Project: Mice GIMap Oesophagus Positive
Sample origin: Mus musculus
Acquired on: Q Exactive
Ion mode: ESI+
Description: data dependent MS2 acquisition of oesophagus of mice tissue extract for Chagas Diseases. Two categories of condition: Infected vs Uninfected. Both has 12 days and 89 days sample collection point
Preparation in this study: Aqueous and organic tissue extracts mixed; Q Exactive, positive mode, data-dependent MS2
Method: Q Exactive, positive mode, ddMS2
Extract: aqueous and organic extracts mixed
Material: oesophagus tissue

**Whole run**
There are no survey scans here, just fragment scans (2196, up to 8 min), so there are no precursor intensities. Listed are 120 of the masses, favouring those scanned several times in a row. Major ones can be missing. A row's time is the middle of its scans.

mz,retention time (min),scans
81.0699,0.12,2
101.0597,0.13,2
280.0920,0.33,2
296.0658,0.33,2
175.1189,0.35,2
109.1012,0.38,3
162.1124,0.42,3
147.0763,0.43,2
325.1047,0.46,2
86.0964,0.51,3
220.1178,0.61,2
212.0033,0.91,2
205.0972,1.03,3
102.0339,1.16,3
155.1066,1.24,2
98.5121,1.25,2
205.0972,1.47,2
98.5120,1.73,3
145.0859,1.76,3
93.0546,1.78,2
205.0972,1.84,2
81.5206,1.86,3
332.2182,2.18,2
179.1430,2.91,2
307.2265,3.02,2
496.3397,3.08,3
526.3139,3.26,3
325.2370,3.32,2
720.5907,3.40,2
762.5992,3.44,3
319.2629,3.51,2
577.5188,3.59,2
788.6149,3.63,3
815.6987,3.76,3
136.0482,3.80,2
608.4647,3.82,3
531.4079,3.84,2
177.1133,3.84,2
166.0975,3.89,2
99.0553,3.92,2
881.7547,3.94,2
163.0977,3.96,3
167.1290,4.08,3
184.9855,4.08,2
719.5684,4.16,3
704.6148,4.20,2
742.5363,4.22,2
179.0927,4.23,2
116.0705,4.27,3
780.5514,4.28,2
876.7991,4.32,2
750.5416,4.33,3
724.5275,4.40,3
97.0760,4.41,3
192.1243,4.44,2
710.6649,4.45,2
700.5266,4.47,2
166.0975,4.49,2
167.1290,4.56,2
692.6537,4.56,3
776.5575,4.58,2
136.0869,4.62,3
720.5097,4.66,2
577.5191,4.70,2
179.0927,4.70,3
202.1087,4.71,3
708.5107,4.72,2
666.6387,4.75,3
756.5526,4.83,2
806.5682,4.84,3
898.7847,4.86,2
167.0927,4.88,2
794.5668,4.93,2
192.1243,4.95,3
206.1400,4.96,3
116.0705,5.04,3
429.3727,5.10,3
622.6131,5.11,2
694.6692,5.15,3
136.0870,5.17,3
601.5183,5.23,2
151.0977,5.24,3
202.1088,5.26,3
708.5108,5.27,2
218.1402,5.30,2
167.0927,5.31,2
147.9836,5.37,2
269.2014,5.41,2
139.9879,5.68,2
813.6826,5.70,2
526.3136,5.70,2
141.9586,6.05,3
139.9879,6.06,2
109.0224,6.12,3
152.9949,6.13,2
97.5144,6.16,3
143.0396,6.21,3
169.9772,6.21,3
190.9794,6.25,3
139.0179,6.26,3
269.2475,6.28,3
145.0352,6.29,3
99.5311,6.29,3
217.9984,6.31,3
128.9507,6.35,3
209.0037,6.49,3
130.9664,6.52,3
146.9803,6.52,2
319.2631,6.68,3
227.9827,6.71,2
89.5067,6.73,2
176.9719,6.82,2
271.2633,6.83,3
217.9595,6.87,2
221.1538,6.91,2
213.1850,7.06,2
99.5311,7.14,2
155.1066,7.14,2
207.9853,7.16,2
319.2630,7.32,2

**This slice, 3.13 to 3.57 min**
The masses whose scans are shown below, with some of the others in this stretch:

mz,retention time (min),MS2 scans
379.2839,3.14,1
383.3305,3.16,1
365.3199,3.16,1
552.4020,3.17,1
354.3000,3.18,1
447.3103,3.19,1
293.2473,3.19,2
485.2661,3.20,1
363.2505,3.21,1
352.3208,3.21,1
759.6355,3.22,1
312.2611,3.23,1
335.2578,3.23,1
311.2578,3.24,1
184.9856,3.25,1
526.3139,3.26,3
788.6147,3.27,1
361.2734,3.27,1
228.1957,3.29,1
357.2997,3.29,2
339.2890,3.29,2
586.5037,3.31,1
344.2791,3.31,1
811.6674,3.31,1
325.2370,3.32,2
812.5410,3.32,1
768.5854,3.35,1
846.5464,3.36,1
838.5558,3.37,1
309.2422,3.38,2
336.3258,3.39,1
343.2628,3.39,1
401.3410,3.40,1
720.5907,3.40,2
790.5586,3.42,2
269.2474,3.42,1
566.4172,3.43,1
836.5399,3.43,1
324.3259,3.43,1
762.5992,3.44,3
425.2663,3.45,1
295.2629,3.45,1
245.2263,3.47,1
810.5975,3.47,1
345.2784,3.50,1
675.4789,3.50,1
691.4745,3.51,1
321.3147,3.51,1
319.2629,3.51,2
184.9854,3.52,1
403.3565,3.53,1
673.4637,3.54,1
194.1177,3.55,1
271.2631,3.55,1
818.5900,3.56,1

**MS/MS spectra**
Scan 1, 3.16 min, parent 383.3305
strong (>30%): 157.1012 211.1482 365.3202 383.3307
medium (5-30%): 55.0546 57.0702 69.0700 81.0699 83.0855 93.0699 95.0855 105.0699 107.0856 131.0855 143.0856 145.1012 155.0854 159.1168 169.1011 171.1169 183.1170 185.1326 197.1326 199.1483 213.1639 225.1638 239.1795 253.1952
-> Composition C27H43O+; not identified further. Class: Steroids and steroid derivatives.
Peak assignments: m/z 383.3307 C27H43O+ precursor; m/z 365.3202 C27H41+ (H2O lost); m/z 253.1952 C19H25+; m/z 239.1795 C18H23+; m/z 225.1638 C17H21+; m/z 213.1639 C16H21+; m/z 211.1482 C16H19+; m/z 199.1483 C15H19+; m/z 197.1326 C15H17+; m/z 185.1326 C14H17+; m/z 183.1170 C14H15+; m/z 171.1169 C13H15+; m/z 169.1011 C13H13+; m/z 159.1168 C12H15+; m/z 157.1012 C12H13+; m/z 155.0854 C12H11+; m/z 145.1012 C11H13+; m/z 143.0856 C11H11+; m/z 131.0855 C10H11+; m/z 107.0856 C8H11+; m/z 105.0699 C8H9+; m/z 95.0855 C7H11+; m/z 93.0699 C7H9+; m/z 83.0855 C6H11+; m/z 81.0699 C6H9+; m/z 69.0700 C5H9+; m/z 57.0702 C4H9+; m/z 55.0546 C4H7+

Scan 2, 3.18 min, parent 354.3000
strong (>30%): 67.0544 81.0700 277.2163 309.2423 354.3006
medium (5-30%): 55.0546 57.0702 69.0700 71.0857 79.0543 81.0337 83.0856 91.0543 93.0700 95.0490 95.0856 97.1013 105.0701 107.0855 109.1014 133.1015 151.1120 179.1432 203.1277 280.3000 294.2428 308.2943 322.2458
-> Likely formula C21H36O3 ([M+NH4]+, ion C21H40NO3+).
Candidates for C21H36O3 [M+NH4]+, with the chance of each: 0.07 CCCCCc1ccc(CCCCCCCCCCCC(=O)O)o1 (in silico); 0.07 propan-2-yl 9-(5-pentylfuran-2-yl)nonanoate, CCCCCc1ccc(CCCCCCCCC(=O)OC(C)C)o1; 0.86 other
Peak assignments: m/z 354.3006 C21H40NO3+ precursor; m/z 309.2423 C19H33O3+ (C2H7N lost); m/z 308.2943 C20H38NO+ (CH2O2 lost); m/z 294.2428 C18H32NO2+ (C3H8O lost); m/z 280.3000 C19H38N+ (C2H2O3 lost); m/z 277.2163 C18H29O2+; m/z 179.1432 C12H19O+; m/z 151.1120 C10H15O+; m/z 133.1015 C10H13+; m/z 109.1014 C8H13+; m/z 107.0855 C8H11+; m/z 105.0701 C8H9+; m/z 97.1013 C7H13+; m/z 95.0856 C7H11+; m/z 95.0490 C6H7O+; m/z 93.0700 C7H9+; m/z 91.0543 C7H7+; m/z 83.0856 C6H11+; m/z 81.0700 C6H9+; m/z 81.0337 C5H5O+; m/z 79.0543 C6H7+; m/z 71.0857 C5H11+; m/z 69.0700 C5H9+; m/z 67.0544 C5H7+; m/z 57.0702 C4H9+; m/z 55.0546 C4H7+

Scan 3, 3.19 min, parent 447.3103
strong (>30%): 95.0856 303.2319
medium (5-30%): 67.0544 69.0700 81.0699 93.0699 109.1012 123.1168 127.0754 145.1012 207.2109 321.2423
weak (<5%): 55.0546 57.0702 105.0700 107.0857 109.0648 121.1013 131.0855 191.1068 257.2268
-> Composition C27H43O5+; not identified further.
Peak assignments: m/z 321.2423 C20H33O3+; m/z 303.2319 C20H31O2+; m/z 207.2109 C15H27+; m/z 191.1068 C12H15O2+; m/z 145.1012 C11H13+; m/z 131.0855 C10H11+; m/z 127.0754 C7H11O2+; m/z 123.1168 C9H15+; m/z 109.1012 C8H13+; m/z 107.0857 C8H11+; m/z 95.0856 C7H11+; m/z 93.0699 C7H9+; m/z 81.0699 C6H9+; m/z 69.0700 C5H9+; m/z 67.0544 C5H7+; m/z 57.0702 C4H9+

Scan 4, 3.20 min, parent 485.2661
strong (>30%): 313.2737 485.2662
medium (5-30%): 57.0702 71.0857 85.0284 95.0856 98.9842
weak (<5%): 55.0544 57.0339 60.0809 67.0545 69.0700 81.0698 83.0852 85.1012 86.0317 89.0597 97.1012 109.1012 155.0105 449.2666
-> Composition C27H42KO5+; not identified further. Another ion of the same compound would help confirm this.
Peak assignments: m/z 485.2662 C27H42KO5+ precursor; m/z 313.2737 C19H37O3+; m/z 155.0105 C5H8KO3+; m/z 109.1012 C8H13+; m/z 98.9842 C2H4KO2+; m/z 95.0856 C7H11+; m/z 85.1012 C6H13+; m/z 85.0284 C4H5O2+; m/z 83.0852 C6H11+; m/z 81.0698 C6H9+; m/z 71.0857 C5H11+; m/z 69.0700 C5H9+; m/z 67.0545 C5H7+; m/z 57.0702 C4H9+; m/z 57.0339 C3H5O+

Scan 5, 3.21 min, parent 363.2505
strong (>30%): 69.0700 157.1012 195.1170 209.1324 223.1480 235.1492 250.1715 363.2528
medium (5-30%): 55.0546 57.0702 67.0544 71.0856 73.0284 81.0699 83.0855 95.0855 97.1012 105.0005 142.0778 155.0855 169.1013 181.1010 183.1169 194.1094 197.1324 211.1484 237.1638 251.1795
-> Ion formula probably C20H36NaO4+. Another ion of the same compound would help confirm this.

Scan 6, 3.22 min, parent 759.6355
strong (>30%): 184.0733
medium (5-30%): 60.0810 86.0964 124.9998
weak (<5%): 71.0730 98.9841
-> Fragments are those of a sphingomyelin. Mass fits SM 38:1;O2, C43H87N2O6P, as [M+H]+.
Peak assignments: m/z 184.0733 C5H15NO4P+; m/z 124.9998 C2H6O4P+; m/z 86.0964 C5H12N+; m/z 60.0810 C3H10N+

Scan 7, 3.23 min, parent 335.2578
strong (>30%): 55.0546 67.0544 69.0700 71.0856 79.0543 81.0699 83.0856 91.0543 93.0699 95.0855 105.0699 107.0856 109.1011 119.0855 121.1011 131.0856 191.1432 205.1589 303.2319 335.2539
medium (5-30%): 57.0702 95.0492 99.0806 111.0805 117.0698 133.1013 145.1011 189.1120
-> Composition C21H35O3+; not identified further.
Peak assignments: m/z 303.2319 C20H31O2+ (CH4O lost); m/z 205.1589 C14H21O+; m/z 191.1432 C13H19O+; m/z 145.1011 C11H13+; m/z 133.1013 C10H13+; m/z 131.0856 C10H11+; m/z 121.1011 C9H13+; m/z 119.0855 C9H11+; m/z 117.0698 C9H9+; m/z 111.0805 C7H11O+; m/z 109.1011 C8H13+; m/z 107.0856 C8H11+; m/z 105.0699 C8H9+; m/z 99.0806 C6H11O+; m/z 95.0855 C7H11+; m/z 95.0492 C6H7O+; m/z 93.0699 C7H9+; m/z 91.0543 C7H7+; m/z 83.0856 C6H11+; m/z 81.0699 C6H9+; m/z 79.0543 C6H7+; m/z 71.0856 C5H11+; m/z 69.0700 C5H9+; m/z 67.0544 C5H7+; m/z 57.0702 C4H9+; m/z 55.0546 C4H7+

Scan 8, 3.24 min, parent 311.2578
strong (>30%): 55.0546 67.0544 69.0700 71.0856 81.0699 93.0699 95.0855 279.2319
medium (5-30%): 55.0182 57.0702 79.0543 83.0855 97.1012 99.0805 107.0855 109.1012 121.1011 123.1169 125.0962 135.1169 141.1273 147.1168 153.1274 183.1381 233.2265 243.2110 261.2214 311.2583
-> Composition C19H35O3+; not identified further. Class: Fatty Acyls.
Peak assignments: m/z 311.2583 C19H35O3+ precursor; m/z 279.2319 C18H31O2+ (CH4O lost); m/z 261.2214 C18H29O+; m/z 243.2110 C18H27+; m/z 233.2265 C17H29+ (C2H6O3 lost); m/z 183.1381 C11H19O2+; m/z 153.1274 C10H17O+; m/z 147.1168 C11H15+; m/z 141.1273 C9H17O+; m/z 135.1169 C10H15+; m/z 125.0962 C8H13O+; m/z 123.1169 C9H15+; m/z 121.1011 C9H13+; m/z 109.1012 C8H13+; m/z 107.0855 C8H11+; m/z 99.0805 C6H11O+; m/z 97.1012 C7H13+; m/z 95.0855 C7H11+; m/z 93.0699 C7H9+; m/z 83.0855 C6H11+; m/z 81.0699 C6H9+; m/z 79.0543 C6H7+; m/z 71.0856 C5H11+; m/z 69.0700 C5H9+; m/z 67.0544 C5H7+; m/z 57.0702 C4H9+; m/z 55.0546 C4H7+; m/z 55.0182 C3H3O+

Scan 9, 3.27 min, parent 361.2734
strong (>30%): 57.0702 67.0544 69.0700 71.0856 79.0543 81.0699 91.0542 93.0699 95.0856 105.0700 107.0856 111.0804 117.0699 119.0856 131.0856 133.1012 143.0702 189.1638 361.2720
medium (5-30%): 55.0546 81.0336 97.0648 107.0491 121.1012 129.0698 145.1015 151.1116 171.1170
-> Composition C23H37O3+; not identified further.
Peak assignments: m/z 361.2720 C23H37O3+ precursor; m/z 189.1638 C14H21+; m/z 171.1170 C13H15+; m/z 151.1116 C10H15O+; m/z 145.1015 C11H13+; m/z 143.0702 C7H11O3+; m/z 133.1012 C10H13+; m/z 131.0856 C10H11+; m/z 129.0698 C10H9+; m/z 121.1012 C9H13+; m/z 119.0856 C9H11+; m/z 117.0699 C9H9+; m/z 111.0804 C7H11O+; m/z 107.0856 C8H11+; m/z 107.0491 C7H7O+; m/z 105.0700 C8H9+; m/z 97.0648 C6H9O+; m/z 95.0856 C7H11+; m/z 93.0699 C7H9+; m/z 91.0542 C7H7+; m/z 81.0699 C6H9+; m/z 81.0336 C5H5O+; m/z 79.0543 C6H7+; m/z 71.0856 C5H11+; m/z 69.0700 C5H9+; m/z 67.0544 C5H7+; m/z 57.0702 C4H9+; m/z 55.0546 C4H7+

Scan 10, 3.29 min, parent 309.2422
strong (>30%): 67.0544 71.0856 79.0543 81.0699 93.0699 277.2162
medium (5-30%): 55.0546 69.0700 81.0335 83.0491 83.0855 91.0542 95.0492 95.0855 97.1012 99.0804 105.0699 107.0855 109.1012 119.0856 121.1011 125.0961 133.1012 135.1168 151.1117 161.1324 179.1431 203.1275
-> Composition C19H33O3+; not identified further. Class: Fatty Acyls.
Peak assignments: m/z 277.2162 C18H29O2+ (CH4O lost); m/z 179.1431 C12H19O+; m/z 161.1324 C12H17+; m/z 151.1117 C10H15O+; m/z 135.1168 C10H15+; m/z 133.1012 C10H13+; m/z 125.0961 C8H13O+; m/z 121.1011 C9H13+; m/z 119.0856 C9H11+; m/z 109.1012 C8H13+; m/z 107.0855 C8H11+; m/z 105.0699 C8H9+; m/z 99.0804 C6H11O+; m/z 97.1012 C7H13+; m/z 95.0855 C7H11+; m/z 95.0492 C6H7O+; m/z 93.0699 C7H9+; m/z 91.0542 C7H7+; m/z 83.0855 C6H11+; m/z 83.0491 C5H7O+; m/z 81.0699 C6H9+; m/z 81.0335 C5H5O+; m/z 79.0543 C6H7+; m/z 71.0856 C5H11+; m/z 69.0700 C5H9+; m/z 67.0544 C5H7+; m/z 55.0546 C4H7+

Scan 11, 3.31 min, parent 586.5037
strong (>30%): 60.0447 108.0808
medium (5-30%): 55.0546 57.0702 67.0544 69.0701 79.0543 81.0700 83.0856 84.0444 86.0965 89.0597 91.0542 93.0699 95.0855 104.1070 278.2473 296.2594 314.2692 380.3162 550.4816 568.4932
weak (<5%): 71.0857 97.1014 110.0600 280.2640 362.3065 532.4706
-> Ion formula probably C34H68NO6+.
Peak assignments: m/z 568.4932 C34H66NO5+ (H2O lost); m/z 550.4816 C34H64NO4+ (2 H2O lost); m/z 314.2692 C18H36NO3+; m/z 296.2594 C18H34NO2+; m/z 280.2640 C18H34NO+; m/z 278.2473 C18H32NO+; m/z 108.0808 C7H10N+; m/z 104.1070 C5H14NO+; m/z 95.0855 C7H11+; m/z 93.0699 C7H9+; m/z 91.0542 C7H7+; m/z 86.0965 C5H12N+; m/z 84.0444 C4H6NO+; m/z 83.0856 C6H11+; m/z 81.0700 C6H9+; m/z 79.0543 C6H7+; m/z 69.0701 C5H9+; m/z 67.0544 C5H7+; m/z 60.0447 C2H6NO+; m/z 57.0702 C4H9+; m/z 55.0546 C4H7+

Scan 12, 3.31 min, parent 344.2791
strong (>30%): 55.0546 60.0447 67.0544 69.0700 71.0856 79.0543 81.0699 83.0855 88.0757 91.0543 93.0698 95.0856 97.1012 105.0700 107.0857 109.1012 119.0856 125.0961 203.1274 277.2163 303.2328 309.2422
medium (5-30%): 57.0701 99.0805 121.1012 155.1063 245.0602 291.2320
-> Composition C19H38NO4+; not identified further.
Peak assignments: m/z 309.2422 C19H33O3+ (H2O + NH3 lost); m/z 291.2320 C19H31O2+ (2 H2O + NH3 lost); m/z 277.2163 C18H29O2+; m/z 203.1274 C10H19O4+; m/z 155.1063 C9H15O2+; m/z 125.0961 C8H13O+; m/z 121.1012 C9H13+; m/z 119.0856 C9H11+; m/z 109.1012 C8H13+; m/z 107.0857 C8H11+; m/z 105.0700 C8H9+; m/z 99.0805 C6H11O+; m/z 97.1012 C7H13+; m/z 95.0856 C7H11+; m/z 93.0698 C7H9+; m/z 91.0543 C7H7+; m/z 83.0855 C6H11+; m/z 81.0699 C6H9+; m/z 79.0543 C6H7+; m/z 71.0856 C5H11+; m/z 69.0700 C5H9+; m/z 67.0544 C5H7+; m/z 57.0701 C4H9+; m/z 55.0546 C4H7+

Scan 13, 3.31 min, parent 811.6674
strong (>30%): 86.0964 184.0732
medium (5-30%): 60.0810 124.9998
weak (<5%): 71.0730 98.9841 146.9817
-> Probably SM 42:3;O2, C47H91N2O6P, as [M+H]+.
Peak assignments: m/z 184.0732 C5H15NO4P+; m/z 124.9998 C2H6O4P+; m/z 98.9841 H4O4P+; m/z 86.0964 C5H12N+; m/z 60.0810 C3H10N+

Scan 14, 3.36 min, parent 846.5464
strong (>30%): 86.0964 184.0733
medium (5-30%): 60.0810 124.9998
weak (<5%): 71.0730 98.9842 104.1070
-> A weak lead: PC 36:4;O4, C44H80NO12P, [M+H]+.
Peak assignments: m/z 184.0733 C5H15NO4P+; m/z 124.9998 C2H6O4P+; m/z 98.9842 H4O4P+; m/z 86.0964 C5H12N+; m/z 60.0810 C3H10N+

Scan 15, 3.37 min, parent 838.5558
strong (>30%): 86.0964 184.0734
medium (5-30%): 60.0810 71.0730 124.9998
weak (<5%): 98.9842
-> Ion formula probably C44H82NNaO10P+. Another ion of the same compound would help confirm this.
Peak assignments: m/z 86.0964 C5H12N+; m/z 60.0810 C3H10N+

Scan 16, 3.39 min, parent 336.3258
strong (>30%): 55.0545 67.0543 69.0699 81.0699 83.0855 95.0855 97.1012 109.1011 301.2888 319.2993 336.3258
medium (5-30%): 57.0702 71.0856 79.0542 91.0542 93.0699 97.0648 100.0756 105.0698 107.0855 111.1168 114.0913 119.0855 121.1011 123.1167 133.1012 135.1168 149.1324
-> A weak lead: FA 22:2 amide, C22H41NO, [M+H]+.
Peak assignments: m/z 336.3258 C22H42NO+ precursor; m/z 319.2993 C22H39O+ (NH3 lost); m/z 301.2888 C22H37+ (H2O + NH3 lost); m/z 149.1324 C11H17+; m/z 135.1168 C10H15+; m/z 133.1012 C10H13+; m/z 123.1167 C9H15+; m/z 121.1011 C9H13+; m/z 119.0855 C9H11+; m/z 114.0913 C6H12NO+; m/z 111.1168 C8H15+; m/z 109.1011 C8H13+; m/z 107.0855 C8H11+; m/z 105.0698 C8H9+; m/z 100.0756 C5H10NO+; m/z 97.1012 C7H13+; m/z 97.0648 C6H9O+; m/z 95.0855 C7H11+; m/z 93.0699 C7H9+; m/z 91.0542 C7H7+; m/z 83.0855 C6H11+; m/z 81.0699 C6H9+; m/z 79.0542 C6H7+; m/z 71.0856 C5H11+; m/z 69.0699 C5H9+; m/z 67.0543 C5H7+; m/z 57.0702 C4H9+; m/z 55.0545 C4H7+

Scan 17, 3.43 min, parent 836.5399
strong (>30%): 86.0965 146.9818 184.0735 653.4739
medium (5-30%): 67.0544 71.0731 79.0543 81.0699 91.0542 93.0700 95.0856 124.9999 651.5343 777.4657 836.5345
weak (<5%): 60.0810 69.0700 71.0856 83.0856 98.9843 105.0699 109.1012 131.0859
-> Probably PC 36:4;O2, C44H80NO10P, as [M+Na]+.
Peak assignments: m/z 836.5345 C44H80NNaO10P+ precursor; m/z 777.4657 C41H71NaO10P+ (C3H9N lost); m/z 146.9818 C2H5NaO4P+; m/z 105.0699 C8H9+; m/z 95.0856 C7H11+; m/z 93.0700 C7H9+; m/z 91.0542 C7H7+; m/z 86.0965 C5H12N+; m/z 83.0856 C6H11+; m/z 81.0699 C6H9+; m/z 79.0543 C6H7+; m/z 71.0856 C5H11+; m/z 69.0700 C5H9+; m/z 67.0544 C5H7+; m/z 60.0810 C3H10N+

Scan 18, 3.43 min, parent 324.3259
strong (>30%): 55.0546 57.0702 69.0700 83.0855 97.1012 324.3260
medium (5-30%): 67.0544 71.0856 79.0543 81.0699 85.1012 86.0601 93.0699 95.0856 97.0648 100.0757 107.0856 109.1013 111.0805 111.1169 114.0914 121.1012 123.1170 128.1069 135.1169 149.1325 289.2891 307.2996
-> Probably FA 21:1 amide, C21H41NO, as [M+H]+.
Peak assignments: m/z 324.3260 C21H42NO+ precursor; m/z 307.2996 C21H39O+ (NH3 lost); m/z 289.2891 C21H37+ (H2O + NH3 lost); m/z 149.1325 C11H17+; m/z 135.1169 C10H15+; m/z 128.1069 C7H14NO+; m/z 123.1170 C9H15+; m/z 121.1012 C9H13+; m/z 114.0914 C6H12NO+; m/z 111.1169 C8H15+; m/z 111.0805 C7H11O+; m/z 109.1013 C8H13+; m/z 107.0856 C8H11+; m/z 100.0757 C5H10NO+; m/z 97.1012 C7H13+; m/z 97.0648 C6H9O+; m/z 95.0856 C7H11+; m/z 93.0699 C7H9+; m/z 86.0601 C4H8NO+; m/z 85.1012 C6H13+; m/z 83.0855 C6H11+; m/z 81.0699 C6H9+; m/z 79.0543 C6H7+; m/z 71.0856 C5H11+; m/z 69.0700 C5H9+; m/z 67.0544 C5H7+; m/z 57.0702 C4H9+; m/z 55.0546 C4H7+

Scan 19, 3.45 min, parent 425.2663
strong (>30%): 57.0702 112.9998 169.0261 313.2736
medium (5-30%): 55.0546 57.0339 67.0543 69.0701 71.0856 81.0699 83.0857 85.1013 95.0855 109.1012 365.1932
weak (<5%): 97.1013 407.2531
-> [M+H]+ of C20H41O7P; a weak lead is CCCCCCCCCCCCCCCC(=O)OCC(O)COP(=O)(O)OC or something close to it. Class: Glycerophospholipids.
Peak assignments: m/z 313.2736 C19H37O3+; m/z 169.0261 C4H10O5P+; m/z 112.9998 CH6O4P+; m/z 109.1012 C8H13+; m/z 95.0855 C7H11+; m/z 85.1013 C6H13+; m/z 83.0857 C6H11+; m/z 81.0699 C6H9+; m/z 71.0856 C5H11+; m/z 69.0701 C5H9+; m/z 67.0543 C5H7+; m/z 57.0702 C4H9+; m/z 57.0339 C3H5O+; m/z 55.0546 C4H7+

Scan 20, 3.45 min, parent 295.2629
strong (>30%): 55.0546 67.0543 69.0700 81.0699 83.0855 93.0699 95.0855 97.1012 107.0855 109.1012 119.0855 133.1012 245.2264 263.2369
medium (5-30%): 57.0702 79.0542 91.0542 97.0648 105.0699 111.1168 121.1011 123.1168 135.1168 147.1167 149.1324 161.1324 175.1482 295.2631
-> A weak lead: FA 18:1;O methyl ester, C19H36O3, [M+H-H2O]+.
Peak assignments: m/z 295.2631 C19H35O2+ precursor; m/z 263.2369 C18H31O+ (CH4O lost); m/z 245.2264 C18H29+; m/z 161.1324 C12H17+; m/z 149.1324 C11H17+; m/z 147.1167 C11H15+; m/z 135.1168 C10H15+; m/z 133.1012 C10H13+; m/z 123.1168 C9H15+; m/z 121.1011 C9H13+; m/z 119.0855 C9H11+; m/z 111.1168 C8H15+; m/z 109.1012 C8H13+; m/z 107.0855 C8H11+; m/z 105.0699 C8H9+; m/z 97.1012 C7H13+; m/z 97.0648 C6H9O+; m/z 95.0855 C7H11+; m/z 93.0699 C7H9+; m/z 91.0542 C7H7+; m/z 83.0855 C6H11+; m/z 81.0699 C6H9+; m/z 79.0542 C6H7+; m/z 69.0700 C5H9+; m/z 67.0543 C5H7+; m/z 57.0702 C4H9+; m/z 55.0546 C4H7+

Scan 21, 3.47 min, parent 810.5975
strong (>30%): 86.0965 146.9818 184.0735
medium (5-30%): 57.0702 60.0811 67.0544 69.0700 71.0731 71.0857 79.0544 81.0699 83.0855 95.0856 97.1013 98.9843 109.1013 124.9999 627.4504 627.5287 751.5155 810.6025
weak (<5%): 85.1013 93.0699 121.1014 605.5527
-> Likely formula C46H84NO8P ([M+H]+, ion C46H85NO8P+). This scan alone may not settle the call.
Peak assignments: m/z 810.6025 C46H85NO8P+ precursor; m/z 184.0735 C5H15NO4P+; m/z 124.9999 C2H6O4P+; m/z 109.1013 C8H13+; m/z 98.9843 H4O4P+; m/z 97.1013 C7H13+; m/z 95.0856 C7H11+; m/z 93.0699 C7H9+; m/z 86.0965 C5H12N+; m/z 85.1013 C6H13+; m/z 83.0855 C6H11+; m/z 81.0699 C6H9+; m/z 79.0544 C6H7+; m/z 71.0857 C5H11+; m/z 69.0700 C5H9+; m/z 67.0544 C5H7+; m/z 60.0811 C3H10N+; m/z 57.0702 C4H9+

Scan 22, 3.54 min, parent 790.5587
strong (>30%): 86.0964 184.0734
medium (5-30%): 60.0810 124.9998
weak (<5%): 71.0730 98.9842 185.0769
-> A weak lead: PC 34:2;O2, C42H80NO10P, [M+H]+.
Peak assignments: m/z 184.0734 C5H15NO4P+; m/z 124.9998 C2H6O4P+; m/z 98.9842 H4O4P+; m/z 86.0964 C5H12N+; m/z 60.0810 C3H10N+

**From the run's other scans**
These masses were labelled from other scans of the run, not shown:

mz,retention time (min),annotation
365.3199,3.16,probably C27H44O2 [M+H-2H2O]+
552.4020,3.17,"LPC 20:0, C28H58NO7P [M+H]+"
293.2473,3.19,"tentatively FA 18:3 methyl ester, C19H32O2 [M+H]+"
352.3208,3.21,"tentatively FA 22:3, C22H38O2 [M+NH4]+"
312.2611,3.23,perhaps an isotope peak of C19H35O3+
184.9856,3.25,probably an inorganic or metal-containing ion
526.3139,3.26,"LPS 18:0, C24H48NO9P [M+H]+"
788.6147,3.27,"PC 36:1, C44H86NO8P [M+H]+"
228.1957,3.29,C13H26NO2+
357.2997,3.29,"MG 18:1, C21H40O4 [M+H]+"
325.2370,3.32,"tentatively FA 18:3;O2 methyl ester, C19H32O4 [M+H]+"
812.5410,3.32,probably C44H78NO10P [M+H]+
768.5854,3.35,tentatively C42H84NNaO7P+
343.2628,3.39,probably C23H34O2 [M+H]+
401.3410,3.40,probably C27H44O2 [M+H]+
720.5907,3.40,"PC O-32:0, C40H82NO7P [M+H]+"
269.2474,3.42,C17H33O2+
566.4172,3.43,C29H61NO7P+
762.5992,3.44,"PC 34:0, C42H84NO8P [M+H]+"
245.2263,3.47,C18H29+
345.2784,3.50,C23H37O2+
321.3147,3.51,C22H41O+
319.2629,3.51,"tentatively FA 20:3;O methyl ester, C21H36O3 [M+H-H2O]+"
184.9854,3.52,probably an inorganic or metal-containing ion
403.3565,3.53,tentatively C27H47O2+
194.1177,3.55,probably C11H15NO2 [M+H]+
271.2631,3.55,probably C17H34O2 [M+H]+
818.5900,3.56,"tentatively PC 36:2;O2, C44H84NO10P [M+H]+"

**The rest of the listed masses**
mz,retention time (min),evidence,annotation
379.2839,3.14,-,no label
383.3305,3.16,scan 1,C27H43O+
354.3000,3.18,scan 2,probably C21H36O3 [M+NH4]+
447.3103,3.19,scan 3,C27H43O5+
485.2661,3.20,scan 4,probably C27H42KO5+
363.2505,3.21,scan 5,tentatively C20H36NaO4+
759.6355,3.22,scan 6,"SM 38:1;O2, C43H87N2O6P [M+H]+"
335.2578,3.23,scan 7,C21H35O3+
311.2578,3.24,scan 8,C19H35O3+
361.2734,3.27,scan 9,C23H37O3+
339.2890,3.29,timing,probably [M+H-H2O]+ of the molecule that gives 357.2997 (MG 18:1)
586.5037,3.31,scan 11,tentatively C34H68NO6+
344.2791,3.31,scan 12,C19H38NO4+
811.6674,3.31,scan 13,"likely SM 42:3;O2, C47H91N2O6P [M+H]+"
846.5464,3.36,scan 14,"tentatively PC 36:4;O4, C44H80NO12P [M+H]+"
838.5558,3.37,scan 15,tentatively C44H82NNaO10P+
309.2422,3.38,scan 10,C19H33O3+
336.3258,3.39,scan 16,"tentatively FA 22:2 amide, C22H41NO [M+H]+, usually a lab contaminant"
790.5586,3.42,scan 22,"tentatively PC 34:2;O2, C42H80NO10P [M+H]+"
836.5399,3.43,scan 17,"likely PC 36:4;O2, C44H80NO10P [M+Na]+"
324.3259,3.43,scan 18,"likely FA 21:1 amide, C21H41NO [M+H]+"
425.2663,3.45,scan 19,"tentatively CCCCCCCCCCCCCCCC(=O)OCC(O)COP(=O)(O)OC or an isomer, C20H41O7P [M+H]+"
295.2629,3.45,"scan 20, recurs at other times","tentatively FA 18:1;O methyl ester, C19H36O3 [M+H-H2O]+ (perhaps background, or a peak's tail)"
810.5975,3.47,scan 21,probably C46H84NO8P [M+H]+
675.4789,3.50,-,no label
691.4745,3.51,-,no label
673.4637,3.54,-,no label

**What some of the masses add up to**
- At 3.29 min, 2 masses probably come from one molecule, MG 18:1 (C21H40O4): 357.2997 [M+H]+ and 339.2890 [M+H-H2O]+.